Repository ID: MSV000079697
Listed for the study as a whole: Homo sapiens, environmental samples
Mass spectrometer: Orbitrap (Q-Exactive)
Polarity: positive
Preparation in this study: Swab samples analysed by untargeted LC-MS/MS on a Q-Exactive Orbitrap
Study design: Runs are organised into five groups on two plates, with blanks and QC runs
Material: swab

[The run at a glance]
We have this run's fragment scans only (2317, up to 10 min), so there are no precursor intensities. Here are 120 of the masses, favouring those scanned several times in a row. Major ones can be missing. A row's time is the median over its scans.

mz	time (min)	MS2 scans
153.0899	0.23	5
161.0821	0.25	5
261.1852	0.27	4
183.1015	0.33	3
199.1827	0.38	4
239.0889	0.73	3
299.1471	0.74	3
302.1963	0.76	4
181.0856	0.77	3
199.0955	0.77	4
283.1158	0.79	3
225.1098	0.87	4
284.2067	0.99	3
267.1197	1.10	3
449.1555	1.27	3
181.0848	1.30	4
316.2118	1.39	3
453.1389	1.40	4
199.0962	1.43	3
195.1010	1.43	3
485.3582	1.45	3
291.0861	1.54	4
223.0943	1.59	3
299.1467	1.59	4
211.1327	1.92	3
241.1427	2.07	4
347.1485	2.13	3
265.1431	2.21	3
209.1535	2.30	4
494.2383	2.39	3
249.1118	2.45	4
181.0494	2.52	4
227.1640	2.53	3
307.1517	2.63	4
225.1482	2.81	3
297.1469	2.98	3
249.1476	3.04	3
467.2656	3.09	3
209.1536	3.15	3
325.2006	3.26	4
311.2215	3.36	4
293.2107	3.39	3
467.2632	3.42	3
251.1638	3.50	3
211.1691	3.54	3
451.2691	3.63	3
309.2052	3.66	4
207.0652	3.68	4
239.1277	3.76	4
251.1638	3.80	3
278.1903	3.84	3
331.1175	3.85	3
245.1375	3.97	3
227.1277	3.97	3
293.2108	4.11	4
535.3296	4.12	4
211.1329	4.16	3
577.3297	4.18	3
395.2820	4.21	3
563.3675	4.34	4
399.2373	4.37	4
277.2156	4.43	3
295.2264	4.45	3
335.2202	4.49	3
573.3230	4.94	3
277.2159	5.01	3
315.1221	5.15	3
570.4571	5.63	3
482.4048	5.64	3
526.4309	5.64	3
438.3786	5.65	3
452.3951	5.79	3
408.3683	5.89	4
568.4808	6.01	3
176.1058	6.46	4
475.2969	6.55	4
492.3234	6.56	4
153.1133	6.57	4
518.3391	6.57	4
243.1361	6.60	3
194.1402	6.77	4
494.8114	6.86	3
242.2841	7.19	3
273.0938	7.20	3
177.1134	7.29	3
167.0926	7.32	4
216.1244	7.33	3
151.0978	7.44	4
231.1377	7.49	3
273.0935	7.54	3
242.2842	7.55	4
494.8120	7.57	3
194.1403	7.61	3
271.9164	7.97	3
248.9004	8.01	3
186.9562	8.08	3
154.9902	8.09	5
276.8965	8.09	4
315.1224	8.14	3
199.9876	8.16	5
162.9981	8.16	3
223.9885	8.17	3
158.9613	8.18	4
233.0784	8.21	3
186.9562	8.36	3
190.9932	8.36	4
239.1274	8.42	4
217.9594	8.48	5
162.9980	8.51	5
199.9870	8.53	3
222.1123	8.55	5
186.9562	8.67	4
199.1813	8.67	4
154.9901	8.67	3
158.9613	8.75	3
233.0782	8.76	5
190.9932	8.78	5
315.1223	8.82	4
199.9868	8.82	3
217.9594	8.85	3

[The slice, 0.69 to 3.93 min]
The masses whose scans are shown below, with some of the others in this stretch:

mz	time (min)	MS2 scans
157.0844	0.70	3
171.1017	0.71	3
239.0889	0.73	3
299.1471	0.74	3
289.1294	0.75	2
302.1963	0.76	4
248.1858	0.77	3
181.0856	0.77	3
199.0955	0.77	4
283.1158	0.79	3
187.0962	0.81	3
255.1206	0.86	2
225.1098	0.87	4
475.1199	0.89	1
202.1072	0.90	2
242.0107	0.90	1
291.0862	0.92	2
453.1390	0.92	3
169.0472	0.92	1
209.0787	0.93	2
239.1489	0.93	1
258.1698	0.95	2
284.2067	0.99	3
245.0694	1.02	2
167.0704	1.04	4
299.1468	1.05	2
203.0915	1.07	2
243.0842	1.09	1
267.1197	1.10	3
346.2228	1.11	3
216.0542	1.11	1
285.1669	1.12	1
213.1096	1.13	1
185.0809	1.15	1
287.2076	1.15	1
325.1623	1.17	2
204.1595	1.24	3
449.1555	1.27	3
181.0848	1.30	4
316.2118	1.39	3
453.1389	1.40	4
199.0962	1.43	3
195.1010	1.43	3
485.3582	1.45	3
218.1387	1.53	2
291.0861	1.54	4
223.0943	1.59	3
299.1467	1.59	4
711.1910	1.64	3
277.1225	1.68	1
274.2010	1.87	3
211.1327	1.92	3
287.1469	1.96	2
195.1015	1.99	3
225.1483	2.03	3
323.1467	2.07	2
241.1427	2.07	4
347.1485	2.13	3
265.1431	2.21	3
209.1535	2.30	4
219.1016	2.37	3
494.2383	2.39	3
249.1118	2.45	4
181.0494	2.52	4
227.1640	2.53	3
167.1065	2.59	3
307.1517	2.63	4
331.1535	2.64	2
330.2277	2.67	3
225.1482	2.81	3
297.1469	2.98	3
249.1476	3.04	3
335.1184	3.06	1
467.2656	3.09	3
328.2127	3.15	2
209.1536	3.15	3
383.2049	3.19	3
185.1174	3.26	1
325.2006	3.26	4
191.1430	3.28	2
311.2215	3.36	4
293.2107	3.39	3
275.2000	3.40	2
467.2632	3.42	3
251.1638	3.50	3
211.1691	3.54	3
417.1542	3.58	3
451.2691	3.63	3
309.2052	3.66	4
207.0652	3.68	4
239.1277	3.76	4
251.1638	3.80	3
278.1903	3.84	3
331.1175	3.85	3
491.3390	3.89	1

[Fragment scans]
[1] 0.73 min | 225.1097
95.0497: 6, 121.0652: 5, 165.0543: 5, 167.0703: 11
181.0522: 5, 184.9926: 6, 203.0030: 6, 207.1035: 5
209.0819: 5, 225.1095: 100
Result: Ion formula probably C10H18NaO4+. A better scan would help confirm this.

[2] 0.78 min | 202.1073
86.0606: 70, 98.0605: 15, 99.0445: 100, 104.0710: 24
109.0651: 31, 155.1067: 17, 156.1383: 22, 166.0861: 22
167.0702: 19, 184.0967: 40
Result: Ion formula C9H16NO4+; adduct and structure open. May be an in-source fragment.
Peak assignments: 86.0606 C4H8NO+; 98.0605 C5H8NO+; 99.0445 C5H7O2+; 104.0710 C4H10NO2+; 109.0651 C7H9O+; 166.0861 C9H12NO2+; 167.0702 C9H11O3+; 184.0967 C9H14NO3+

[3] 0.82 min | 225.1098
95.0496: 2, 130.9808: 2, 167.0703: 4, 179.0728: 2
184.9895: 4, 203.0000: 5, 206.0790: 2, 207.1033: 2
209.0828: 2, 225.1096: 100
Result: Ion formula probably C10H18NaO4+. A better scan would help confirm this.

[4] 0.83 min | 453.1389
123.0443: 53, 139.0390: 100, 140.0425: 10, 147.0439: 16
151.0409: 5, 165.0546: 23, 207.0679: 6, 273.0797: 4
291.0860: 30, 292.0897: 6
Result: [M+H]+ of C21H24O11; a weak lead is Catechin 7-O-glucopyranoside, OCC1OC(Oc2cc(O)c3c(c2)OC(c2ccc(O)c(O)c2)C(O)C3)C(O)C(O)C1O or something close to it.
Peak assignments: 123.0443 C7H7O2+; 139.0390 C7H7O3+; 147.0439 C9H7O2+; 165.0546 C9H9O3+; 291.0860 C15H15O6+

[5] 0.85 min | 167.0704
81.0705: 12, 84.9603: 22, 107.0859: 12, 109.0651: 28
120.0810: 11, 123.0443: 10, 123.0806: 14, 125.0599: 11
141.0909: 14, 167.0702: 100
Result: Precursor loses C2H2O to 125.0599, C3H2O3 to 81.0705. Small ions: 125.0599 C7H9O2+, 123.0443 C7H7O2+, 109.0651 C7H9O+, 107.0859 C8H11+, 81.0705 C6H9+.

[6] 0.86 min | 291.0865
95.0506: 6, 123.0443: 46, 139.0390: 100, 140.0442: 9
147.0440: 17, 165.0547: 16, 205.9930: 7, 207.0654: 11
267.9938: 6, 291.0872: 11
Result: [M+H]+ of C15H14O6; best candidate, uncertain: epicatechin, Oc1cc(O)c2c(c1)OC(c1ccc(O)c(O)c1)C(O)C2.
Peak assignments: 123.0443 C7H7O2+; 139.0390 C7H7O3+; 147.0440 C9H7O2+; 165.0547 C9H9O3+; 207.0654 C11H11O4+; 291.0872 C15H15O6+ precursor
Structure candidates for C15H14O6 [M+H]+, most likely first: epicatechin, Oc1cc(O)c2c(c1)OC(c1ccc(O)c(O)c1)C(O)C2 0.50; Oc1cc(O)c(CC2OC2c2ccc(O)c(O)c2)c(O)c1 0.03; something else 0.47

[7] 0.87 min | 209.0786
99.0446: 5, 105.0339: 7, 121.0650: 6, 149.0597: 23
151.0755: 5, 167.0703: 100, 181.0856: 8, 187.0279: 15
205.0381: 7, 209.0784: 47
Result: Ion formula probably C9H14NaO4+. A better scan would help confirm this.
Peak assignments: 99.0446 C5H7O2+; 105.0339 C7H5O+; 121.0650 C8H9O+; 149.0597 C9H9O2+; 151.0755 C9H11O2+; 167.0703 C9H11O3+; 209.0784 C9H14NaO4+ precursor

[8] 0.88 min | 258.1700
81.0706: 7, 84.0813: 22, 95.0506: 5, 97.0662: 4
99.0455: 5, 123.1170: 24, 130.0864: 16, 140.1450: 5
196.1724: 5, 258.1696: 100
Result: Ion formula probably C13H24NO4+. A better scan would help confirm this.
Peak assignments: 81.0706 C6H9+; 84.0813 C5H10N+; 123.1170 C9H15+; 130.0864 C6H12NO2+; 258.1696 C13H24NO4+ precursor

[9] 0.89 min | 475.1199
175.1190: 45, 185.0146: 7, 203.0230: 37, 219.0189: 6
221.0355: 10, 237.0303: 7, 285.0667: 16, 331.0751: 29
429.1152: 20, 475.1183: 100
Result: Elutes with scan 4, and together they fit one molecule, C21H24O11, as [M+H]+ there and [M+Na]+ here. Going by this scan only: Precursor loses CH2O2 to 429.1152.

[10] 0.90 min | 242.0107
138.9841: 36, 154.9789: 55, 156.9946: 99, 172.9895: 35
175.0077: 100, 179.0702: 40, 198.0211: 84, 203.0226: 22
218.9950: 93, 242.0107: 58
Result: Likely iron adduct ion: FeC8H12NO4+.

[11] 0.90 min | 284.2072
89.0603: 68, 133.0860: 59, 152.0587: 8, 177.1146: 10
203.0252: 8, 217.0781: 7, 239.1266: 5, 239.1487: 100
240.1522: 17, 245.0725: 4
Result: Ion C12H30NO6+, likely [M+NH4]+ of C12H26O6; structure open. A better scan would help confirm this.
Peak assignments: 89.0603 C4H9O2+; 133.0860 C6H13O3+; 239.1487 C10H23O6+

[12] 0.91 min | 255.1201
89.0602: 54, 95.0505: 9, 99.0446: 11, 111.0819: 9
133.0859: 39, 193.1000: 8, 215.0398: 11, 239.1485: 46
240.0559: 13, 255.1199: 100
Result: Ion formula probably C11H20NaO5+. This ion alone may not settle the call.

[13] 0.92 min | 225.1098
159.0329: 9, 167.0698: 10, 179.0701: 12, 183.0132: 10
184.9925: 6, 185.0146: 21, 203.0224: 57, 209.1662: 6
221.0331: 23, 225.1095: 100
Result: Ion C10H18NaO4+, likely [M+Na]+ of C10H18O4; structure open.

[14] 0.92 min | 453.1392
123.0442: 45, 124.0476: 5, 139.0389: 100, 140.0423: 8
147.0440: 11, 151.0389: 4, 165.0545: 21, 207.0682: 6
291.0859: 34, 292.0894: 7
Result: [M+H]+ of C21H24O11; a weak lead is Catechin 7-O-glucopyranoside, OCC1OC(Oc2cc(O)c3c(c2)OC(c2ccc(O)c(O)c2)C(O)C3)C(O)C(O)C1O or something close to it. Likely class: Flavonoids.
Peak assignments: 123.0442 C7H7O2+; 139.0389 C7H7O3+; 147.0440 C9H7O2+; 151.0389 C8H7O3+; 165.0545 C9H9O3+; 291.0859 C15H15O6+

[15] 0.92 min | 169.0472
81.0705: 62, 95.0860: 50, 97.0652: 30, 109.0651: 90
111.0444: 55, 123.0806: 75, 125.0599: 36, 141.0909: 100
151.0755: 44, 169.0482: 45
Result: Ion formula probably C6H10NaO4+. A better scan would help confirm this. Much of the strong signal is not assigned to this ion.

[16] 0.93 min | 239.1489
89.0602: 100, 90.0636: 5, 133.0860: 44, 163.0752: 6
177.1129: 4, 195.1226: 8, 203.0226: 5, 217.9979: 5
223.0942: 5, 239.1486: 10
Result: [M+H]+ of C10H22O6; best candidate, uncertain: pentaethylene glycol, OCCOCCOCCOCCOCCO.
Peak assignments: 89.0602 C4H9O2+; 133.0860 C6H13O3+; 177.1129 C8H17O4+; 195.1226 C8H19O5+; 239.1486 C10H23O6+ precursor
Structure candidates for C10H22O6 [M+H]+, most likely first: pentaethylene glycol, OCCOCCOCCOCCOCCO 0.50; something else 0.50

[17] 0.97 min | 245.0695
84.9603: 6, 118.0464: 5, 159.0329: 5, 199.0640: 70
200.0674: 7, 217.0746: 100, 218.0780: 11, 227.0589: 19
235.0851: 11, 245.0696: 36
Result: Likely metal adduct ion.

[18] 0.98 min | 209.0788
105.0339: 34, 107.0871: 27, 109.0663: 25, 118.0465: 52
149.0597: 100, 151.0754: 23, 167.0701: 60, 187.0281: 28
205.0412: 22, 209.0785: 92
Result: Ion formula probably C9H14NaO4+. A better scan would help confirm this.

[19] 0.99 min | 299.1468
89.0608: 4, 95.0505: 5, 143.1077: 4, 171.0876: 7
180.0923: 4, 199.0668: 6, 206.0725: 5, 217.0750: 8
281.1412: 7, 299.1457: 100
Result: Ion formula probably C13H24NaO6+. A better scan would help confirm this.

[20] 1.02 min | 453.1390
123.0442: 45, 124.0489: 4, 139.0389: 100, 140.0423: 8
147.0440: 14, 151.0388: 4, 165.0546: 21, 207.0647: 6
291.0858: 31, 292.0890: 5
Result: [M+H]+ of C21H24O11; a weak lead is Catechin 7-O-glucopyranoside, OCC1OC(Oc2cc(O)c3c(c2)OC(c2ccc(O)c(O)c2)C(O)C3)C(O)C(O)C1O or something close to it. Likely class: Flavonoids.
Peak assignments: 123.0442 C7H7O2+; 139.0389 C7H7O3+; 147.0440 C9H7O2+; 165.0546 C9H9O3+; 207.0647 C11H11O4+; 291.0858 C15H15O6+

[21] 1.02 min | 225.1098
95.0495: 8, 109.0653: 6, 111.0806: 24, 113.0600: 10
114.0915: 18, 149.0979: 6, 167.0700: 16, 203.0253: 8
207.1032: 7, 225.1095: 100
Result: Ion formula probably C10H18NaO4+. A better scan would help confirm this.

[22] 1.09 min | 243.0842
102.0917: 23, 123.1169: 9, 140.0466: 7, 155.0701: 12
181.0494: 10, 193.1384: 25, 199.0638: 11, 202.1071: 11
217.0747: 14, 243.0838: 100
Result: Ion formula C9H16NaO6+; adduct and structure open. This ion alone may not settle the call.

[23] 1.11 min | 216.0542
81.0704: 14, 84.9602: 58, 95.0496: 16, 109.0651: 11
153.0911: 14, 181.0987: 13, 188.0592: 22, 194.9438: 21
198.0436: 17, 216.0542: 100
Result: Precursor loses H2O to 198.0436, CO to 188.0592. Small ions: 109.0651 C7H9O+, 95.0496 C6H7O+, 81.0704 C6H9+.

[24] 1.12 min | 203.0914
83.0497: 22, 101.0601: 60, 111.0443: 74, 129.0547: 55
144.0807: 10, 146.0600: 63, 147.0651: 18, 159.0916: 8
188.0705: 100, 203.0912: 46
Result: Ion formula probably C9H15O5+.
Peak assignments: 83.0497 C5H7O+; 101.0601 C5H9O2+; 111.0443 C6H7O2+; 129.0547 C6H9O3+; 203.0912 C9H15O5+ precursor

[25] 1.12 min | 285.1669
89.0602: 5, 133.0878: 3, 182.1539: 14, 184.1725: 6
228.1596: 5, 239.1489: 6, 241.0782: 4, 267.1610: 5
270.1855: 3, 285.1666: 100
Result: Small ions: 89.0602 C4H9O2+. Possible markers: 89.0602 (polyethylene glycol unit).

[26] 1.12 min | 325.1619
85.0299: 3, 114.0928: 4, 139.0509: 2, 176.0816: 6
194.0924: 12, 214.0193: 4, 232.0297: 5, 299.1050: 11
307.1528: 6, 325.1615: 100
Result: Ion formula probably C15H26NaO6+. A better scan would help confirm this.

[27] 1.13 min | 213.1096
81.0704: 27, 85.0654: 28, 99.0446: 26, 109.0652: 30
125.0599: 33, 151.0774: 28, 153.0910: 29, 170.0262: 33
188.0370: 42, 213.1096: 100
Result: Ion formula probably C9H18NaO4+. Much of the strong signal is not assigned to this ion.

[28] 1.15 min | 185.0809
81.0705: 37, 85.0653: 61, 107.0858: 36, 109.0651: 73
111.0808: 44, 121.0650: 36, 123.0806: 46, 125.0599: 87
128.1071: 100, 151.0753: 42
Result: Ion C9H13O4+, likely [M+H]+ of C9H12O4; structure open.
Peak assignments: 81.0705 C6H9+; 85.0653 C5H9O+; 107.0858 C8H11+; 109.0651 C7H9O+; 111.0808 C7H11O+; 121.0650 C8H9O+; 125.0599 C7H9O2+

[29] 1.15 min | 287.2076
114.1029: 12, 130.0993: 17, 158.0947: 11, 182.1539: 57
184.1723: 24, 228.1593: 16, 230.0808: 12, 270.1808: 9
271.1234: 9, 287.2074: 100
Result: Ion formula probably C13H27N4O3+.
Peak assignments: 114.1029 C5H12N3+; 182.1539 C11H20NO+; 228.1593 C12H22NO3+; 270.1808 C13H24N3O3+; 287.2074 C13H27N4O3+ precursor

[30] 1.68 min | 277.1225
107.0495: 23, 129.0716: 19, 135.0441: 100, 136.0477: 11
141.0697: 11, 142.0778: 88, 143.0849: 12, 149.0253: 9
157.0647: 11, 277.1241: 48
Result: Ion formula C19H17O2+; adduct and structure open.
Peak assignments: 107.0495 C7H7O+; 135.0441 C8H7O2+; 141.0697 C11H9+; 142.0778 C11H10+•; 143.0849 C11H11+; 157.0647 C11H9O+; 277.1241 C19H17O2+ precursor

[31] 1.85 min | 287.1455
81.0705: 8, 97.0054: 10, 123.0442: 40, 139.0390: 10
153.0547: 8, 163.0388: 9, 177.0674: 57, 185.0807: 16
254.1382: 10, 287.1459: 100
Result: Small ions: 81.0705 C6H9+.

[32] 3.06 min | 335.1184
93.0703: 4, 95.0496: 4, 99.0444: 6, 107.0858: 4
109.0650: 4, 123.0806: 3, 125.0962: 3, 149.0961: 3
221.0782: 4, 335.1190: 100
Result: Small ions: 109.0650 C7H9O+, 107.0858 C8H11+, 99.0444 C5H7O2+, 95.0496 C6H7O+, 93.0703 C7H9+.

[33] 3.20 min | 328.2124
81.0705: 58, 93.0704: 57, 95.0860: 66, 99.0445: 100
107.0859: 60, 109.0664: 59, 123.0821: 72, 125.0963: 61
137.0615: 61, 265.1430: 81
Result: Ion formula C17H30NO5+; adduct and structure open. This ion alone may not settle the call.
Peak assignments: 81.0705 C6H9+; 93.0704 C7H9+; 95.0860 C7H11+; 99.0445 C5H7O2+; 107.0859 C8H11+; 265.1430 C15H21O4+

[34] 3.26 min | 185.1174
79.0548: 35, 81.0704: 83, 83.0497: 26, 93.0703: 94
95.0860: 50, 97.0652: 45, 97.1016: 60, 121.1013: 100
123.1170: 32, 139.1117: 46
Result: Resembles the [M+H-H2O]+ spectrum of Brassylic acid (O=C(O)CCCCCCCCCCCC(=O)O, m/z 227.1642); the precursor differs by -C3H6. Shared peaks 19, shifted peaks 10. Ion formula C10H17O3+. The scaffold is a hypothesis.
Peak assignments: 79.0548 C6H7+; 81.0704 C6H9+; 83.0497 C5H7O+; 93.0703 C7H9+; 95.0860 C7H11+; 97.0652 C6H9O+; 97.1016 C7H13+; 123.1170 C9H15+; 139.1117 C9H15O+

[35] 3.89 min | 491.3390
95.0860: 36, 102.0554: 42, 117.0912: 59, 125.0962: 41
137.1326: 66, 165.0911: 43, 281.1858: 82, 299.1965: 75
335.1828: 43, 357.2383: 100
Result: Small ions: 137.1326 C10H17+, 117.0912 C6H13O2+, 102.0554 C4H8NO2+, 95.0860 C7H11+.

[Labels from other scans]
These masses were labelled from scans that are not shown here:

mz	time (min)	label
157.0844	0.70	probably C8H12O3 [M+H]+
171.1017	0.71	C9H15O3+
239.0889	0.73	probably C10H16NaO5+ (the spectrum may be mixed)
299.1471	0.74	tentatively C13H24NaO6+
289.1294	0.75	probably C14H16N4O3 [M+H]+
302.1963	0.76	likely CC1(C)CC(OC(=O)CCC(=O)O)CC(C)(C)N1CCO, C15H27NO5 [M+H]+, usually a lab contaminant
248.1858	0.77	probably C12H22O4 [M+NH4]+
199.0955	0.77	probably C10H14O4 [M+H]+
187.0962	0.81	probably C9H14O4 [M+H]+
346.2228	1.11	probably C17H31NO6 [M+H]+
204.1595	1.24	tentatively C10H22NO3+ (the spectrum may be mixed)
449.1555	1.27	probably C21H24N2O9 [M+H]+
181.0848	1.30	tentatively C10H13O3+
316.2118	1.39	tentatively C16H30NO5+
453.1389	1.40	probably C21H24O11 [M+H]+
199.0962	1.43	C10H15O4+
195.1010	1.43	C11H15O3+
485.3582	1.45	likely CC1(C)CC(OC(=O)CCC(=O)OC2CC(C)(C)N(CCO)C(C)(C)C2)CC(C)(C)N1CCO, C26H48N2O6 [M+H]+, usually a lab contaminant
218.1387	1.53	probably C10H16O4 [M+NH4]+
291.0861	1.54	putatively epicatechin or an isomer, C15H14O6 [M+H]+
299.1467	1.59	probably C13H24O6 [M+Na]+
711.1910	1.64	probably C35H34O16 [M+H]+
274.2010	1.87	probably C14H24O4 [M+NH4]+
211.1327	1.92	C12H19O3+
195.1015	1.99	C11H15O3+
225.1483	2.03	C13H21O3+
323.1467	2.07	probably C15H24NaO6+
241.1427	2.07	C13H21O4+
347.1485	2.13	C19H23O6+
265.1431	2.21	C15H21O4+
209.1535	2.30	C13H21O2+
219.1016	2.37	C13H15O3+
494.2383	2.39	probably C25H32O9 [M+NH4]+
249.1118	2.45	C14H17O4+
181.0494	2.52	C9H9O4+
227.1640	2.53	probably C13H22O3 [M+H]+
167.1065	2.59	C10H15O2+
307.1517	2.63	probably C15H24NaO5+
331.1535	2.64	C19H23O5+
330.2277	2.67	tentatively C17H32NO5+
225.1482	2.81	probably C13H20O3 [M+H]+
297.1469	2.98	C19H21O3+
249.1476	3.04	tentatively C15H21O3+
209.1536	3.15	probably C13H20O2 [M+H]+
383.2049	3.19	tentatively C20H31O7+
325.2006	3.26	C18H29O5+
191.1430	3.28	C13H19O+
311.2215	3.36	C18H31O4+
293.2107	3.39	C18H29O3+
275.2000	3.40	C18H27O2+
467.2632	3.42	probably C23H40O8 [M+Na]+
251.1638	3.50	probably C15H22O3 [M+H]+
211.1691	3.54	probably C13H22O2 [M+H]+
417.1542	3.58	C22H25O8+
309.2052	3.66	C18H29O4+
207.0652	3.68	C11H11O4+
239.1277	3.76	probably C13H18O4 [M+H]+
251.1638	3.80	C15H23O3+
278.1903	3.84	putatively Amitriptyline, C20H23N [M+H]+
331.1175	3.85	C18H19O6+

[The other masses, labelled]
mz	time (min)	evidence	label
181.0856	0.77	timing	probably [M+H-H2O]+ of the molecule that gives 199.0955 (C10H14O4)
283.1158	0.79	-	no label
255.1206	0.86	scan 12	tentatively C11H20NaO5+
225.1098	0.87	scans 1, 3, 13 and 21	probably C10H18O4 [M+Na]+
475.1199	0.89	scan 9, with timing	probably [M+Na]+ of the molecule that gives 453.1390 (tentatively Catechin 7-O-glucopyranoside or an isomer)
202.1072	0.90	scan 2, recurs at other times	C9H16NO4+ (perhaps background, or a peak's tail)
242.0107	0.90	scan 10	probably an iron adduct ion
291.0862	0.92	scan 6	tentatively epicatechin, C15H14O6 [M+H]+
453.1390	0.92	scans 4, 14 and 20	tentatively Catechin 7-O-glucopyranoside or an isomer, C21H24O11 [M+H]+
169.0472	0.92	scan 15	tentatively C6H10NaO4+ (the spectrum may be mixed)
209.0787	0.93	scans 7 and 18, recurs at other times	tentatively C9H14NaO4+ (perhaps background, or a peak's tail)
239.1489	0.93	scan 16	tentatively pentaethylene glycol, C10H22O6 [M+H]+, usually a lab contaminant
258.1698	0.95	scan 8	tentatively C13H24NO4+
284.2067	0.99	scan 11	probably C12H26O6 [M+NH4]+
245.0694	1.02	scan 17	probably a metal adduct ion
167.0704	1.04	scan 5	no label
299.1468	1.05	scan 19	tentatively C13H24NaO6+
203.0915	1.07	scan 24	tentatively C9H15O5+
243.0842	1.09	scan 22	probably C9H16NaO6+
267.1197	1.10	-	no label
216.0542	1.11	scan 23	no label
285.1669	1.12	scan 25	no label
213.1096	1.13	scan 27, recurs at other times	tentatively C9H18NaO4+ (the spectrum may be mixed) (perhaps background, or a peak's tail)
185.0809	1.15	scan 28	probably C9H12O4 [M+H]+
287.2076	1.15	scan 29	tentatively C13H27N4O3+
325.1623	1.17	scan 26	tentatively C15H26NaO6+
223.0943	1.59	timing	probably [M+Na]+ of the molecule that gives 218.1387 (C10H16O4)
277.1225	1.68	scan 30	C19H17O2+
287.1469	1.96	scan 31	no label
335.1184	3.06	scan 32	no label
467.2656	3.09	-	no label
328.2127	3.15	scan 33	probably C17H30NO5+
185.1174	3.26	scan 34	C10H17O3+
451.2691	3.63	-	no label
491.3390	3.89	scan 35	no label

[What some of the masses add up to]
- At 0.77 min, 2 masses probably come from one molecule, C10H14O4: 199.0955 [M+H]+ and 181.0856 [M+H-H2O]+.
- At 0.92 min, 2 masses probably come from one molecule, tentatively Catechin 7-O-glucopyranoside or an isomer (C21H24O11): 453.1390 [M+H]+ and 475.1199 [M+Na]+.
- At 1.53 min, 2 masses probably come from one molecule, C10H16O4: 218.1387 [M+NH4]+ and 223.0943 [M+Na]+.